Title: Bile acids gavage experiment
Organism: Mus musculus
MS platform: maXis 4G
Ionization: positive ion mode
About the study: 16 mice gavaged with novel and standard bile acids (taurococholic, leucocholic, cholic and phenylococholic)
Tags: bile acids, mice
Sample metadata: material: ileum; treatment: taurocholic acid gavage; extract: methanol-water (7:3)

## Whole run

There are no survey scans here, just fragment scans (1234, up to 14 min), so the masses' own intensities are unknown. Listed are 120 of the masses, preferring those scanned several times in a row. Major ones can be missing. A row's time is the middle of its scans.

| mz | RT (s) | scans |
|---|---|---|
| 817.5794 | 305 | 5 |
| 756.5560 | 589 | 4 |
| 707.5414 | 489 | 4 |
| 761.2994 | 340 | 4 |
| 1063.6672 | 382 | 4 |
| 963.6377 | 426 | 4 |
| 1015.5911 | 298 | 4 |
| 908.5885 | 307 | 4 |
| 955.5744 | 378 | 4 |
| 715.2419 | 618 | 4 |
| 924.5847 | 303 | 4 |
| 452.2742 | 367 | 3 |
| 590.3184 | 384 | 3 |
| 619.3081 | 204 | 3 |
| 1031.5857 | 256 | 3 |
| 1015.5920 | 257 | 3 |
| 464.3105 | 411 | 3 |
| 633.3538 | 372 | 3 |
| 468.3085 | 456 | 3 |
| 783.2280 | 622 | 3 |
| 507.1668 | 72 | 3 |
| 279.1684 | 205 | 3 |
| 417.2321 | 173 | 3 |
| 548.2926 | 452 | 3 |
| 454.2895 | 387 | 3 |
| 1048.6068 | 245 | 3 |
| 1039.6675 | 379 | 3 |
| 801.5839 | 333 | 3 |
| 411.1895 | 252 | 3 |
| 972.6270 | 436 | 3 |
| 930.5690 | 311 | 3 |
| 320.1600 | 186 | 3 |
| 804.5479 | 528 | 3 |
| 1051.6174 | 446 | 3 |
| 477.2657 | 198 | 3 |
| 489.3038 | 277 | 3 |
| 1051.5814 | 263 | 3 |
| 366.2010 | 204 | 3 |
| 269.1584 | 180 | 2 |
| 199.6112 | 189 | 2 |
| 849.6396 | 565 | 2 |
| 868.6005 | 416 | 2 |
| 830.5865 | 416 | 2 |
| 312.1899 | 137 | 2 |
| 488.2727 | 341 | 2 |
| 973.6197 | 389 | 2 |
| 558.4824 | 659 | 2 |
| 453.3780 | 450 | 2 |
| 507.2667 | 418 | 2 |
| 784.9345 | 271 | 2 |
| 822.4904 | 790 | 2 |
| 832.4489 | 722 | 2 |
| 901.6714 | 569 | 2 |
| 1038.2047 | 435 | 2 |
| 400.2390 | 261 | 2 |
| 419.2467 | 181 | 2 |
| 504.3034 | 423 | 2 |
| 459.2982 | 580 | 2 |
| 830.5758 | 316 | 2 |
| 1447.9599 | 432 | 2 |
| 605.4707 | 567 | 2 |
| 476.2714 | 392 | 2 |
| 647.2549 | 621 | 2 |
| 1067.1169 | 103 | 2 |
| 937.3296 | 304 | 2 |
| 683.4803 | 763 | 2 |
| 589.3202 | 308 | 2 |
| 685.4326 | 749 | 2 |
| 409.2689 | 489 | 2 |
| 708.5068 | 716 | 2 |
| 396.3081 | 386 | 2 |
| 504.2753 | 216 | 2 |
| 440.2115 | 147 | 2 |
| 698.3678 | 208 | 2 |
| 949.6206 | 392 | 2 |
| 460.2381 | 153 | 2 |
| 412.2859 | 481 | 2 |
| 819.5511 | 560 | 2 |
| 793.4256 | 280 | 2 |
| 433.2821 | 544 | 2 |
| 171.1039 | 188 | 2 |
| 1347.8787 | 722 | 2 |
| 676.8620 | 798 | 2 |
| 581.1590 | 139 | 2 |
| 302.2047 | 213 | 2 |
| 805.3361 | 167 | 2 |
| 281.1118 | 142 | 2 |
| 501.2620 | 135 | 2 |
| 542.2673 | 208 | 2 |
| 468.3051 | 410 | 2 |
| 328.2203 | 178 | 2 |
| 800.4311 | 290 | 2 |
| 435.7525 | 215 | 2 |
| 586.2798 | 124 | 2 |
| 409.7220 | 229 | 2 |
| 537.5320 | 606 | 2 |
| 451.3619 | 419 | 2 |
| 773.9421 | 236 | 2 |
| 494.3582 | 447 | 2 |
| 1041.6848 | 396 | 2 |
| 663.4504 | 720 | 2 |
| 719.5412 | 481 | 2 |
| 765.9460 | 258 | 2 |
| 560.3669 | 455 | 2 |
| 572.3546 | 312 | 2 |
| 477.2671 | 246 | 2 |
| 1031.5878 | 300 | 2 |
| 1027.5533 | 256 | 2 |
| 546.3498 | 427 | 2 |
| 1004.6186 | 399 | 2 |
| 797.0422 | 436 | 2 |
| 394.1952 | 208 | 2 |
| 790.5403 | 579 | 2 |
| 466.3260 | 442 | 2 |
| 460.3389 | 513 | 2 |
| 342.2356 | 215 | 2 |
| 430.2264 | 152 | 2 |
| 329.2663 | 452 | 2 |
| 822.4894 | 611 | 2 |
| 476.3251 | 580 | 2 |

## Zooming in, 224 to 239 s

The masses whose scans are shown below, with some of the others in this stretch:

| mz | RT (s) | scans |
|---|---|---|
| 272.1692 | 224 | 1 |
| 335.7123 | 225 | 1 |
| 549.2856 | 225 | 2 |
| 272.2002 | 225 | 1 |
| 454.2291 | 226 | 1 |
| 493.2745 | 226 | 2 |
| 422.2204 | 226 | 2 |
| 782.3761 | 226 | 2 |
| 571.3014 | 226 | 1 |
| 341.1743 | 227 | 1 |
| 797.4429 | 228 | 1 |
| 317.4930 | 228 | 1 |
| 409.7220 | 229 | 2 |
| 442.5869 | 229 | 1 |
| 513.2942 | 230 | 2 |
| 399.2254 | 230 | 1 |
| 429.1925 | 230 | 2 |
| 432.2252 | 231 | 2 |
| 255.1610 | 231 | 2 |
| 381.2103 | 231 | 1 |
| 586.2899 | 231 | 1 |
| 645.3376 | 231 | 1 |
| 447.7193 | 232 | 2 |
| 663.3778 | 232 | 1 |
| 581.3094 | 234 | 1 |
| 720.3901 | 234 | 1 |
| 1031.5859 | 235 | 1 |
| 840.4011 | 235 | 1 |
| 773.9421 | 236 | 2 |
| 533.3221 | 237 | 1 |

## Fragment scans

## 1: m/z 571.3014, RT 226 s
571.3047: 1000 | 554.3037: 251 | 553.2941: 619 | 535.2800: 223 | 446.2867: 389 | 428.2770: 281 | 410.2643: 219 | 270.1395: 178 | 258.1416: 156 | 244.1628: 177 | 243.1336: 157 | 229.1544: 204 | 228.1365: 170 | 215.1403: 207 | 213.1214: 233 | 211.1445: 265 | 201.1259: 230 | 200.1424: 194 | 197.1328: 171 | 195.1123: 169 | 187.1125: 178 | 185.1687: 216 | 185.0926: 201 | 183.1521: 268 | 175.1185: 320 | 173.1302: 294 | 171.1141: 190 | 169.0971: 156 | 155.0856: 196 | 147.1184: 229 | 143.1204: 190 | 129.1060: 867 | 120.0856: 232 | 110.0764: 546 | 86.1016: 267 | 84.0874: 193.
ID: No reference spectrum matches. No confident formula. Low-mass fragments fit 155.0856 C12H11+.

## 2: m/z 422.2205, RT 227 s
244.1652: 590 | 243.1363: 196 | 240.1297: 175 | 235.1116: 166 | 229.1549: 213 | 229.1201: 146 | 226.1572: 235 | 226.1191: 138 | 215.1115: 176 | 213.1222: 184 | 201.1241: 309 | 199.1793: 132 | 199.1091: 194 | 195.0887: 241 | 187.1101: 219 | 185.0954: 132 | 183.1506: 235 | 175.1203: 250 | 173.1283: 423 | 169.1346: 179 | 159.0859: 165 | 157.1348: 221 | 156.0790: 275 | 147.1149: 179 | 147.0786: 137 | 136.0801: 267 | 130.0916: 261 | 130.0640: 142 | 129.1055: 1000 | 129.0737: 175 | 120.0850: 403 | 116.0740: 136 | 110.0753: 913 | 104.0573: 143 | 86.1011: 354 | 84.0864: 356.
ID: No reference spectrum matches. No confident formula. Low-mass fragments fit 169.1346 C9H17N2O+, 157.1348 C8H17N2O+.

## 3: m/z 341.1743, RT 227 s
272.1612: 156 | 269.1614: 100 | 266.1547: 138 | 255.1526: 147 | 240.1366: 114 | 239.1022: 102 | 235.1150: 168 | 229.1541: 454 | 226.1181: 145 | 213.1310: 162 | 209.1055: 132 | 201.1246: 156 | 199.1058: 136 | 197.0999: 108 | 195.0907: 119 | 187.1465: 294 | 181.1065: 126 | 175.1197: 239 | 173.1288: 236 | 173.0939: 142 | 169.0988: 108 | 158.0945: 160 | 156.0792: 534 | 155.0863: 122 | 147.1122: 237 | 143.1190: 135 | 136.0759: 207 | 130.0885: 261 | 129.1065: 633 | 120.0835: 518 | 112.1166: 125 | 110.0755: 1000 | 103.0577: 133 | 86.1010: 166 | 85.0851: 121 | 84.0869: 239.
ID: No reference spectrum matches. No confident formula. Low-mass fragments fit 155.0863 C12H11+, 143.1190 C7H15N2O+.

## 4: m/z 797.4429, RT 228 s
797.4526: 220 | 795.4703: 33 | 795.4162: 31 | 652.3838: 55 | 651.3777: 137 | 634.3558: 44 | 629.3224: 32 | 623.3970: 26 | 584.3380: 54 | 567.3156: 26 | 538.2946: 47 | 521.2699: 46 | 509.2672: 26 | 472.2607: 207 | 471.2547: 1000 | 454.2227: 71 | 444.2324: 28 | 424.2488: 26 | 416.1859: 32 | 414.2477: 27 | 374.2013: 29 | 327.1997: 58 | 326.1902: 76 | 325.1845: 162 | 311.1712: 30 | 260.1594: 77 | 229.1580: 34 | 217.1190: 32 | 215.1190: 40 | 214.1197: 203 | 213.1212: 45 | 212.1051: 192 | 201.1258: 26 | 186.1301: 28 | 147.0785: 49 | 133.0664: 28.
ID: Tentative composition C35H61N10O11+.
Peak formulas, by exact mass:
797.4526: C35H61N10O11+ (precursor)
651.3777: C32H47N10O5+
584.3380: C21H46N9O10+
521.2699: C19H37N8O9+
215.1190: C13H15N2O+
214.1197: C9H16N3O3+
212.1051: C11H16O4+•

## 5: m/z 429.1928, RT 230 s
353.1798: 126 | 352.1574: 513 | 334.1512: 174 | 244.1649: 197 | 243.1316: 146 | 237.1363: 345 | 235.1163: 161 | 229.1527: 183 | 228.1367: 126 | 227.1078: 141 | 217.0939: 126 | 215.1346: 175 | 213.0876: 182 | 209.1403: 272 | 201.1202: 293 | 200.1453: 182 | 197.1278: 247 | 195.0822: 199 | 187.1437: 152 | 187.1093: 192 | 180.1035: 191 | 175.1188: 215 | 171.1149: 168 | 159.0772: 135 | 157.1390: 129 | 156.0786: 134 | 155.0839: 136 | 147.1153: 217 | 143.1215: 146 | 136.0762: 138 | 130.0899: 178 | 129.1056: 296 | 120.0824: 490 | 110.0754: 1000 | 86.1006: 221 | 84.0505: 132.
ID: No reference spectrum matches. No confident formula. Low-mass fragments fit 159.0772 C6H11N2O3+, 136.0762 C8H10NO+.

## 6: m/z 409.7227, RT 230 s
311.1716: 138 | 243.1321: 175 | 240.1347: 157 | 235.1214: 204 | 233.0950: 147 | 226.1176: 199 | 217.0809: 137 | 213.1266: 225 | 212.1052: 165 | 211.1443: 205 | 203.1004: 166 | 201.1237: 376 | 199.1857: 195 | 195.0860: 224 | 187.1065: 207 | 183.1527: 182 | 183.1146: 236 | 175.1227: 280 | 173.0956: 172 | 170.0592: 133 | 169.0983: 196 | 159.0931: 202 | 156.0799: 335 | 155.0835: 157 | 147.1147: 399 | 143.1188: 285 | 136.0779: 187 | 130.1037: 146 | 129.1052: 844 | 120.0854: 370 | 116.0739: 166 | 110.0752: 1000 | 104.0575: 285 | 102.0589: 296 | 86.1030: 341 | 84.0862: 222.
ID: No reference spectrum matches. No confident formula. Low-mass fragments fit 143.1188 C7H15N2O+.

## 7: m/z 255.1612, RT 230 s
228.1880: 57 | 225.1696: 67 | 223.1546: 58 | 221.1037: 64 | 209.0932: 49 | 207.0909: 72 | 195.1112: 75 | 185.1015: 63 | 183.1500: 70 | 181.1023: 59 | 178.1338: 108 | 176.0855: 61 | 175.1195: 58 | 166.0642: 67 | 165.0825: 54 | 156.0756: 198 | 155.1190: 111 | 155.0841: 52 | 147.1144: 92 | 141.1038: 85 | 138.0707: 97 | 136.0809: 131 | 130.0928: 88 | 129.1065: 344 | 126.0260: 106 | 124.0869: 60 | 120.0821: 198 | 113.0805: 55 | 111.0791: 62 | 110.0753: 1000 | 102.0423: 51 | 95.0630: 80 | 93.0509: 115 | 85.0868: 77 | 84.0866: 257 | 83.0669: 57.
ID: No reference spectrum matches. No confident formula. Low-mass fragments fit 124.0869 C6H10N3+.

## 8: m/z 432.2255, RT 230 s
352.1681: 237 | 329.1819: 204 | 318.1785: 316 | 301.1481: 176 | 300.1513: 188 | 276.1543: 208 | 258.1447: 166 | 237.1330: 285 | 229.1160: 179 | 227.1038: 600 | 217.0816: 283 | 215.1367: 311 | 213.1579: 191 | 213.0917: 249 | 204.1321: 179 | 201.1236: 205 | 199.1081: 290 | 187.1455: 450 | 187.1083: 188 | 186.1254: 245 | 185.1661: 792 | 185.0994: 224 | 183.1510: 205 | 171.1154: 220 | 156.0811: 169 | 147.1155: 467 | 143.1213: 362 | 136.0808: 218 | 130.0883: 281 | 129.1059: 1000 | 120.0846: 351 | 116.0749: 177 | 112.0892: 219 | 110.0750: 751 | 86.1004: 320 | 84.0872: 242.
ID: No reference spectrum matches. No confident formula. Low-mass fragments fit 156.0811 C11H10N+.

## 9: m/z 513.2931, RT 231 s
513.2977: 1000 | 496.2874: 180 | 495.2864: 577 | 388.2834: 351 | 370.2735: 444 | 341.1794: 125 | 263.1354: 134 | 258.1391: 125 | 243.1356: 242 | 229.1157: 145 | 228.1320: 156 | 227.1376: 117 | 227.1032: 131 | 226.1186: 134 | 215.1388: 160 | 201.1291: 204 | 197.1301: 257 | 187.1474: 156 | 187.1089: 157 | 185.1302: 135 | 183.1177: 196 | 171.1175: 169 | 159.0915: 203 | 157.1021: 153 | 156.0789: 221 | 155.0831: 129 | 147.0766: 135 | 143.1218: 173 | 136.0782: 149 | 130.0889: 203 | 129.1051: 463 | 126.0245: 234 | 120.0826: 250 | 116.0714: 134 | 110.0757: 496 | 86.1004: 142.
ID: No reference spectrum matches. No confident formula. Mass differences fit H2O to 495.2864. Low-mass fragments fit 171.1175 C13H15+, 159.0915 C10H11N2+, 157.1021 C12H13+, 147.0766 C5H11N2O3+, 116.0714 C5H10NO2+. Possible markers: 159.0915 (tryptophan immonium).

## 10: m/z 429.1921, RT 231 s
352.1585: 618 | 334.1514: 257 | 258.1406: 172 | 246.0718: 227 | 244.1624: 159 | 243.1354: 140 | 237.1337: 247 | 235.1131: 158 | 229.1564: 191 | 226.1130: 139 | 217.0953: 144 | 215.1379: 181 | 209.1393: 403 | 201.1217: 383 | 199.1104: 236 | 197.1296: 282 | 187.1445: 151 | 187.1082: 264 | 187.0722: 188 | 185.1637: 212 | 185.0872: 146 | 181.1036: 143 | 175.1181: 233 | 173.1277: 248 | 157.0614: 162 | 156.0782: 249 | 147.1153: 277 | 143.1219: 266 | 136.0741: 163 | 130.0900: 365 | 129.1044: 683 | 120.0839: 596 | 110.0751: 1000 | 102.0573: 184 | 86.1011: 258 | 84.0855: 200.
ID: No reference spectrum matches. No confident formula. Low-mass fragments fit 157.0614 C6H9N2O3+.

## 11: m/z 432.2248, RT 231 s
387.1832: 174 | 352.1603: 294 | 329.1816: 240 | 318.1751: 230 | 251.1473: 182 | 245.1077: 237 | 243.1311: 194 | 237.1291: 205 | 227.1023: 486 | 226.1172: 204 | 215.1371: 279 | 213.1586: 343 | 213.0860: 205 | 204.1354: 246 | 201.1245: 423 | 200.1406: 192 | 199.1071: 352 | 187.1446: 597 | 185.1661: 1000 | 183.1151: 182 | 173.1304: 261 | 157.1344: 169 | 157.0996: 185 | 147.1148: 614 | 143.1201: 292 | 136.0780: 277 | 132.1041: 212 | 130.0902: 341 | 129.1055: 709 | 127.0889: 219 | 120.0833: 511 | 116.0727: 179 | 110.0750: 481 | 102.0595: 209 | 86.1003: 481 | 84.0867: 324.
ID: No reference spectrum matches. No confident formula. Low-mass fragments fit 157.1344 C8H17N2O+.

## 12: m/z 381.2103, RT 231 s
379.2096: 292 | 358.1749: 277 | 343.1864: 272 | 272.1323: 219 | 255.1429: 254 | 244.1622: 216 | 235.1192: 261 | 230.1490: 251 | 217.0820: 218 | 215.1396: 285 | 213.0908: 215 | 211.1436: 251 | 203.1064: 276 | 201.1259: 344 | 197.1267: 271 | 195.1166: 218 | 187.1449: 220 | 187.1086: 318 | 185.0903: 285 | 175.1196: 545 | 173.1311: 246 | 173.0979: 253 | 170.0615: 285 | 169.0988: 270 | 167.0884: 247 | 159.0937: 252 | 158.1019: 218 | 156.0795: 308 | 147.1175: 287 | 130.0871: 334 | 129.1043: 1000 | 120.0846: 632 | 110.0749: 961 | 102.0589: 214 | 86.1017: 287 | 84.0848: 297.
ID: Tentative composition C18H29N4O5+. This scan alone may not settle the call.

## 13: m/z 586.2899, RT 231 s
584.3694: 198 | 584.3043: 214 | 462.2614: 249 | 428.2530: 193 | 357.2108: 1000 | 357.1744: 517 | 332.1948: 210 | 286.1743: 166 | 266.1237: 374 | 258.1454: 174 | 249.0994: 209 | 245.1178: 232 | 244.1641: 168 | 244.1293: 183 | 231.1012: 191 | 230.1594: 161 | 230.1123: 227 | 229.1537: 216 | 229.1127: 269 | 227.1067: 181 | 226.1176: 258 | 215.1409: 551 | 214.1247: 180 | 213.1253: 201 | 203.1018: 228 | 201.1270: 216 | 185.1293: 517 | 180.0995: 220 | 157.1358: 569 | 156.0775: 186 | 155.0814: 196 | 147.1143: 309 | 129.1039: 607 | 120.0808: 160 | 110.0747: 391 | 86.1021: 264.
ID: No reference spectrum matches. No confident formula. Low-mass fragments fit 156.0775 C6H10N3O2+, 120.0808 C8H10N+. Possible markers: 120.0808 (phenylalanine immonium).

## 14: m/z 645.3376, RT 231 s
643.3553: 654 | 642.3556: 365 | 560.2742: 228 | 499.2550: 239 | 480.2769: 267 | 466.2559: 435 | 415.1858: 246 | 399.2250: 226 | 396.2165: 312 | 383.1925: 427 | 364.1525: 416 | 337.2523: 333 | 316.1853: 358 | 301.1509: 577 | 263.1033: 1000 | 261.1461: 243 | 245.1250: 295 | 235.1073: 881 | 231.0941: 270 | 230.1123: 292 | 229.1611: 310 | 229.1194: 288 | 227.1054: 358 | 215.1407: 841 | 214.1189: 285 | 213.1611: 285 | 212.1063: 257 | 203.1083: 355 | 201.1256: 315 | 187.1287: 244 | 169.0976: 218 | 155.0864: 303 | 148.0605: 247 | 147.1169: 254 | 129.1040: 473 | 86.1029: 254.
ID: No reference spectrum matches. No confident formula. Low-mass fragments fit 169.0976 C8H13N2O2+, 155.0864 C12H11+, 147.1169 C11H15+.

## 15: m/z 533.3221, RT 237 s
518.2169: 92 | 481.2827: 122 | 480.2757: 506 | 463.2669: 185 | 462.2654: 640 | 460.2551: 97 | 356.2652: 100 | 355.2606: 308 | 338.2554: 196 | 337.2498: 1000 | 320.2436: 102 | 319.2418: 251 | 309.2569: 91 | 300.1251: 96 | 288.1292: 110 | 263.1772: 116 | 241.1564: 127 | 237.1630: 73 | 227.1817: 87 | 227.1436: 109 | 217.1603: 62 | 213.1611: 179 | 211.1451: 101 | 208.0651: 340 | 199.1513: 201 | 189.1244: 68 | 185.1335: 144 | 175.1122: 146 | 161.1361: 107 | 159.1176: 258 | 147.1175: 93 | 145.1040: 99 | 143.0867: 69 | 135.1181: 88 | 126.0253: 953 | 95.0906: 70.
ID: Tentatively taurohyocholic acid, CC(CCC(=O)NCCS(=O)(=O)O)C1CCC2C3C(O)C(O)C4CC(O)CCC4(C)C3CCC12C (C26H45NO7S, [M+NH4]+).
Possible structures for C26H45NO7S [M+NH4]+ (probability):
taurohyocholic acid, CC(CCC(=O)NCCS(=O)(=O)O)C1CCC2C3C(O)C(O)C4CC(O)CCC4(C)C3CCC12C 0.67
CC(CCC(=O)NCCS(=O)(=O)O)C1CCC2C3(O)CCC4CC(O)CCC4(C)C3CC(O)C12C 0.05
other 0.28
Peak formulas, by exact mass:
355.2606: C19H35N2O4+
337.2498: C19H33N2O3+
288.1292: C16H20N2OS+•
263.1772: C15H23N2O2+
241.1564: C12H21N2O3+
237.1630: C10H25N2O2S+
227.1436: C16H19O+
217.1603: C15H21O+
213.1611: C11H21N2O2+
211.1451: C11H19N2O2+
208.0651: C7H14NO4S+
199.1513: C12H23S+
189.1244: C8H17N2O3+
185.1335: C14H17+
175.1122: C12H15O+
161.1361: C9H21S+
159.1176: C12H15+
147.1175: C11H15+
143.0867: C11H11+
135.1181: C10H15+
126.0253: C5H6N2S+•

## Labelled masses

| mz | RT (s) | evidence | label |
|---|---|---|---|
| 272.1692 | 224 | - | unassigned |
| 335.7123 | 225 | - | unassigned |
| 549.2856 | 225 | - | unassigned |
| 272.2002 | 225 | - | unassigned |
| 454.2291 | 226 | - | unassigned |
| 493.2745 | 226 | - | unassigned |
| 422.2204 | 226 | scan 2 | unassigned |
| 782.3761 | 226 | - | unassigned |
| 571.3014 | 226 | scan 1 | unassigned |
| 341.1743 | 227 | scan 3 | unassigned |
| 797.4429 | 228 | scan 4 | tentatively C35H61N10O11+ |
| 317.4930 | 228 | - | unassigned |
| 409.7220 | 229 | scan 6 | unassigned |
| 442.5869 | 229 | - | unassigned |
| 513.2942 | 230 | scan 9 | unassigned |
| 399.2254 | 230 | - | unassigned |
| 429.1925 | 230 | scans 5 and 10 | unassigned |
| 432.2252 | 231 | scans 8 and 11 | unassigned |
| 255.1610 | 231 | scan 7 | unassigned |
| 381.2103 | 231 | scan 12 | tentatively C18H29N4O5+ |
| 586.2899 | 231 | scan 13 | unassigned |
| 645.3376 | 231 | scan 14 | unassigned |
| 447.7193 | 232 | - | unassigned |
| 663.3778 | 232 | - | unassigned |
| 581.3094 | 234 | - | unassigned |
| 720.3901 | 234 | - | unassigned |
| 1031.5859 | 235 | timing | probably [2M+H]+ of the molecule that gives 533.3221 (tentatively taurohyocholic acid) |
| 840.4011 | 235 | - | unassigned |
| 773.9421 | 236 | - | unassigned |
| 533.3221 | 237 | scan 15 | tentatively taurohyocholic acid, C26H45NO7S [M+NH4]+ |

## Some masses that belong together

- At 237 s, 2 masses probably come from one molecule, tentatively taurohyocholic acid (C26H45NO7S): 533.3221 [M+NH4]+ and 1031.5859 [2M+H]+.